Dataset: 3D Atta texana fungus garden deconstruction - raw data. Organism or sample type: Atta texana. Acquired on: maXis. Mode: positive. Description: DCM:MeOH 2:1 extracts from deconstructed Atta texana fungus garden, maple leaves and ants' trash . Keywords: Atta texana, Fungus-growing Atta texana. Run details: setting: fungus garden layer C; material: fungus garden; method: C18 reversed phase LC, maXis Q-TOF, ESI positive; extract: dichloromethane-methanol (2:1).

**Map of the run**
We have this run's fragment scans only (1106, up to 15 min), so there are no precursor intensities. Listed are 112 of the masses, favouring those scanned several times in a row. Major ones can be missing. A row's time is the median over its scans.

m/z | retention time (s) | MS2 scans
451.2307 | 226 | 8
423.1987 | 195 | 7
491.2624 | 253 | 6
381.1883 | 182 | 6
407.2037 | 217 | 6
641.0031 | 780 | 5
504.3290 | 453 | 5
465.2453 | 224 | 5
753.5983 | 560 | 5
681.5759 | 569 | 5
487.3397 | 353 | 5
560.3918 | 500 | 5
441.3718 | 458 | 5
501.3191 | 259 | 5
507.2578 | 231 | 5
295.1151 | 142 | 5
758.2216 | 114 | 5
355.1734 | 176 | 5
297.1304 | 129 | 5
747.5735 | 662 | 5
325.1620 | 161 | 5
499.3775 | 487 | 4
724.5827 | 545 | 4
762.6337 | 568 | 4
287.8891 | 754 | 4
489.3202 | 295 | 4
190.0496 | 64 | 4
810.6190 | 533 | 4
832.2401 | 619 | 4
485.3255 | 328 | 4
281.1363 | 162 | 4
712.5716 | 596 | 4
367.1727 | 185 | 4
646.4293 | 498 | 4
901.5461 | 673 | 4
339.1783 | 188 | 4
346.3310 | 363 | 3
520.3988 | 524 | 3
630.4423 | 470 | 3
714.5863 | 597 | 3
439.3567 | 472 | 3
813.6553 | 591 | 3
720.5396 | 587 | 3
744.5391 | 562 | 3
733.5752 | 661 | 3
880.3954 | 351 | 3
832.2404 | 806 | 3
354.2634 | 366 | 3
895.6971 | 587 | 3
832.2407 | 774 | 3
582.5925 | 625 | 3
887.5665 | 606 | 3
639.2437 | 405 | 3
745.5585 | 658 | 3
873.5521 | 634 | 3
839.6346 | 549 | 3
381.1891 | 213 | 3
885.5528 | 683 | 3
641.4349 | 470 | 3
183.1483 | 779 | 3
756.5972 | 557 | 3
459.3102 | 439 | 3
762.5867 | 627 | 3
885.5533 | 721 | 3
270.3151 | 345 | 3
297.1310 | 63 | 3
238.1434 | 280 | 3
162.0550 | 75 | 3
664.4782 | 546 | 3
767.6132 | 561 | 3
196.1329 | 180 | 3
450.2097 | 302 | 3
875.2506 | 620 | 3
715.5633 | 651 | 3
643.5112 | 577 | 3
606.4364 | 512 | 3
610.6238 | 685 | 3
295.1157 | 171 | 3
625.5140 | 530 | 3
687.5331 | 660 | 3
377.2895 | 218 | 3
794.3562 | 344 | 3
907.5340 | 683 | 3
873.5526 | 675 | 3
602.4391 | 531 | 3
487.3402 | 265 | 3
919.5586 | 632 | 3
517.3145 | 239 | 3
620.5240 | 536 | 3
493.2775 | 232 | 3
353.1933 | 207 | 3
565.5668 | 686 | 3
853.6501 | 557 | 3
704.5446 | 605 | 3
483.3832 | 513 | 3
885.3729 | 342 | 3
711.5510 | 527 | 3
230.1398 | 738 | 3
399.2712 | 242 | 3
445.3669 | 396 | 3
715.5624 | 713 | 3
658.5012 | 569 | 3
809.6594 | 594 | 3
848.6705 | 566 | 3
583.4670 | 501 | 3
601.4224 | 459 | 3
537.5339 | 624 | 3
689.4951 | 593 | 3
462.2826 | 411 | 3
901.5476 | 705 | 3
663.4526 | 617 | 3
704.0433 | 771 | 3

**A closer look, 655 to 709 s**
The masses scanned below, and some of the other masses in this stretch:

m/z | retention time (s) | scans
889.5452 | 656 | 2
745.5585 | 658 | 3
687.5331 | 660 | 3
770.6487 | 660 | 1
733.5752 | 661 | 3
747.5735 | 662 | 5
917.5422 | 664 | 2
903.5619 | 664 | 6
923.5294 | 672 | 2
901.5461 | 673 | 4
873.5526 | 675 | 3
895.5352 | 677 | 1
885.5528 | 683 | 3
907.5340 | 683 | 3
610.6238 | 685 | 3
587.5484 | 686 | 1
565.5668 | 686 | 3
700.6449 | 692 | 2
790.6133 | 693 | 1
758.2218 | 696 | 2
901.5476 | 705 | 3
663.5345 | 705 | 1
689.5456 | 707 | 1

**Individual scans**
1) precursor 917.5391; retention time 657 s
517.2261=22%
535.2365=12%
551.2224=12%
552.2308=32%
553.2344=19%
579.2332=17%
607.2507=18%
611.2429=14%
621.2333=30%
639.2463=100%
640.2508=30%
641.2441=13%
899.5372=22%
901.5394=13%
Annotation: Tentative composition C55H73N4O8+. Estimated probability 0.59.

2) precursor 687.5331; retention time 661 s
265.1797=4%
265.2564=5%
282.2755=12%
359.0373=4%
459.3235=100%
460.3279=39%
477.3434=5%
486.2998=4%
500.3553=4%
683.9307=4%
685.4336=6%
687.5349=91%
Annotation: Tentative composition C44H72NaO4+. This ion alone may not settle the call. Estimated probability 0.88.

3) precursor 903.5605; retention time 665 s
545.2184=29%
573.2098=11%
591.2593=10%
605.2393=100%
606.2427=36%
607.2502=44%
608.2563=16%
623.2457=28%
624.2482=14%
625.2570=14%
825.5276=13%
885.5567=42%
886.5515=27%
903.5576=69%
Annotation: Tentative composition C55H75N4O7+. A better scan would help confirm this.

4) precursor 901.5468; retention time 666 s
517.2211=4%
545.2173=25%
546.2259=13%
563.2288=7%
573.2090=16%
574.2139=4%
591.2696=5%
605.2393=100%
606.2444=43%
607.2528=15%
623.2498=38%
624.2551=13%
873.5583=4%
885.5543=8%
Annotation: Assigned ions: 623.2498 C35H35N4O7+, 605.2393 C35H33N4O6+. [M+H]+ of C55H72N4O7; a weak lead is C=Cc1c(C)c2cc3nc(c4c5[nH]c(cc6nc(cc1[nH]2)C(C=O)=C6CC)c(C)c5C(=O)C4(O)C(=O)OC)C(CCC(=O)OCC=C(C)CCCC(C)CCCC(C)CCCC(C)C)C3C or something close to it. Estimated probability 0.51.

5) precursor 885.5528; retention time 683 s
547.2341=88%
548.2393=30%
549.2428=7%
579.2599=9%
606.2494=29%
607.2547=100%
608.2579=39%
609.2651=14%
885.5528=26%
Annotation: C55H73N4O6+; most likely C55H72N4O6 as [M+H]+. No structure assigned. Estimated probability 0.90. Class: Tetrapyrroles and derivatives.

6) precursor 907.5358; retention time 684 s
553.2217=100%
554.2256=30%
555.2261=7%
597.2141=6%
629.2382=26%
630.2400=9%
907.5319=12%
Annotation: Comes out with scan 5, and the two masses fit one molecule, C55H72N4O6, as [M+H]+ there and [M+Na]+ here. The ion is then C55H72N4NaO6+.
Chance of each structure for C55H72N4O6 [M+Na]+:
0.13 Pheophytin-b, C=Cc1c(C)c2cc3nc(c4c5[nH]c(cc6nc(cc1[nH]2)C(C=O)=C6CC)c(C)c5C(=O)C4C(=O)OC)C(CCC(=O)OCC=C(C)CCCC(C)CCCC(C)CCCC(C)C)C3C
0.87 other

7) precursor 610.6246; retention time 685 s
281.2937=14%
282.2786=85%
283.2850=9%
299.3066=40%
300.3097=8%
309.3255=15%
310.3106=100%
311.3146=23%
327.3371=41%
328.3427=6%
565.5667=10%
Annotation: Ranked ion formulas (unconfirmed): C38H80N3O2+, score 0.37. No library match.

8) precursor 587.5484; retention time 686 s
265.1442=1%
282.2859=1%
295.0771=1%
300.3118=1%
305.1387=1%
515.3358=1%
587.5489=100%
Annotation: The ion is C36H72N2NaO2+. This ion alone may not settle the call.

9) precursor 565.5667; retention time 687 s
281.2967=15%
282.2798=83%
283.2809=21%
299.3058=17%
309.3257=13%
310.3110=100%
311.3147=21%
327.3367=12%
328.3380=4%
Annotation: Fragments: 310.3110 C20H40NO+, 309.3257 C20H41N2+, 299.3058 C18H39N2O+, 282.2798 C18H36NO+. Likely N-[2-(hexadecanoylamino)ethyl]octadecanamide, CCCCCCCCCCCCCCCCCC(=O)NCCNC(=O)CCCCCCCCCCCCCCC or a close isomer (C36H72N2O2, [M+H]+). Estimated probability 0.73. Class: Fatty Acyls.

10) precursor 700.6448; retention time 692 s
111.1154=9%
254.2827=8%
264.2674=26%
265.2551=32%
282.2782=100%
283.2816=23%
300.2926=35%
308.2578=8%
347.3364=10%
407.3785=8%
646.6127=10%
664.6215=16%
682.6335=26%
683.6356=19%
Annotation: Losses from the precursor: H2O to 682.6335. C42H86NO6+; most likely C42H85NO6 as [M+H]+. No structure assigned. Estimated probability 0.80. Class: Sphingolipids.

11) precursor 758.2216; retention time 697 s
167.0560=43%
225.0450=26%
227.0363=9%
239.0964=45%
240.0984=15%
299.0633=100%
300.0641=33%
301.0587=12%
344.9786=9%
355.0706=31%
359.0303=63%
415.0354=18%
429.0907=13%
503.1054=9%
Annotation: Reads as siloxane background ion. Estimated probability 0.95.

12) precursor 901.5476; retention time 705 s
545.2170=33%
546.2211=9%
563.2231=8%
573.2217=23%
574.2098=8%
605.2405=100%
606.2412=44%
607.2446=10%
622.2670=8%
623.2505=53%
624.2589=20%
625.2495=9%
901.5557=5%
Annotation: [M+H]+ of C55H72N4O7; a weak lead is C=Cc1c(C)c2cc3nc(c4c5[nH]c(cc6nc(cc1[nH]2)C(C=O)=C6CC)c(C)c5C(=O)C4(O)C(=O)OC)C(CCC(=O)OCC=C(C)CCCC(C)CCCC(C)CCCC(C)C)C3C or something close to it. Estimated probability 0.51. Class: Tetrapyrroles and derivatives.

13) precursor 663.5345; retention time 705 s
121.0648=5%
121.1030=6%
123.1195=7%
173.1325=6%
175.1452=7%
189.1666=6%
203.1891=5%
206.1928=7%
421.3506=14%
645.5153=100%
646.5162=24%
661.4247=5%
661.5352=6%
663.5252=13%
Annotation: Reads as inorganic or metal-containing ion. Estimated probability 0.80.

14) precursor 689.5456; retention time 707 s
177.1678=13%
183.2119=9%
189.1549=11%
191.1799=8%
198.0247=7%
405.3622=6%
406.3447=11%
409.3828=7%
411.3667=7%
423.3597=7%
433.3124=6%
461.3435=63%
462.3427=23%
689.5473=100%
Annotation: Tentative composition C44H74NaO4+. This ion alone may not settle the call.

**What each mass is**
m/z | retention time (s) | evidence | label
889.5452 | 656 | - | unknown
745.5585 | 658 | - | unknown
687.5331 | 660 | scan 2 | tentatively C44H72NaO4+
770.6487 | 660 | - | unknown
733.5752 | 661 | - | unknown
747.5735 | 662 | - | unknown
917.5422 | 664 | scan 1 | tentatively C55H73N4O8+
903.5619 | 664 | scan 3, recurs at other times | tentatively C55H75N4O7+ (perhaps background, or a peak's tail)
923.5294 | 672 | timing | probably [M+Na]+ of the molecule that gives 901.5461 (C55H72N4O7)
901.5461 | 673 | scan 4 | tentatively C=Cc1c(C)c2cc3nc(c4c5[nH]c(cc6nc(cc1[nH]2)C(C=O)=C6CC)c(C)c5C(=O)C4(O)C(=O)OC)C(CCC(=O)OCC=C(C)CCCC(C)CCCC(C)CCCC(C)C)C3C or an isomer, C55H72N4O7 [M+H]+
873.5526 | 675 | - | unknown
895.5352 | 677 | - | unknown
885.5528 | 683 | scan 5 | probably C55H72N4O6 [M+H]+
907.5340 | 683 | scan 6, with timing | probably [M+Na]+ of the molecule that gives 885.5528 (C55H72N4O6)
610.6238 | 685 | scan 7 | unknown
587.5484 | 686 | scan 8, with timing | probably [M+Na]+ of the molecule that gives 565.5668 (likely N-[2-(hexadecanoylamino)ethyl]octadecanamide or an isomer), usually a lab contaminant
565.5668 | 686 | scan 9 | likely N-[2-(hexadecanoylamino)ethyl]octadecanamide or an isomer, C36H72N2O2 [M+H]+, usually a lab contaminant
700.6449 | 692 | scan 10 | probably C42H85NO6 [M+H]+
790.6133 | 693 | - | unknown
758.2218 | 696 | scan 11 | probably a siloxane background ion
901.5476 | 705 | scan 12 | tentatively C=Cc1c(C)c2cc3nc(c4c5[nH]c(cc6nc(cc1[nH]2)C(C=O)=C6CC)c(C)c5C(=O)C4(O)C(=O)OC)C(CCC(=O)OCC=C(C)CCCC(C)CCCC(C)CCCC(C)C)C3C or an isomer, C55H72N4O7 [M+H]+
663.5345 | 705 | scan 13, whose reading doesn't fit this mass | unknown
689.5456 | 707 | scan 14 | tentatively C44H74NaO4+

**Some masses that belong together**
- At 673 s, 2 masses probably come from one molecule, tentatively C=Cc1c(C)c2cc3nc(c4c5[nH]c(cc6nc(cc1[nH]2)C(C=O)=C6CC)c(C)c5C(=O)C4(O)C(=O)OC)C(CCC(=O)OCC=C(C)CCCC(C)CCCC(C)CCCC(C)C)C3C or an isomer (C55H72N4O7): 901.5461 [M+H]+ and 923.5294 [M+Na]+.
- At 683 s, 2 masses probably come from one molecule, C55H72N4O6: 885.5528 [M+H]+ and 907.5340 [M+Na]+.
- At 686 s, 2 masses probably come from one molecule, likely N-[2-(hexadecanoylamino)ethyl]octadecanamide or an isomer (C36H72N2O2), usually a lab contaminant: 565.5668 [M+H]+ and 587.5484 [M+Na]+.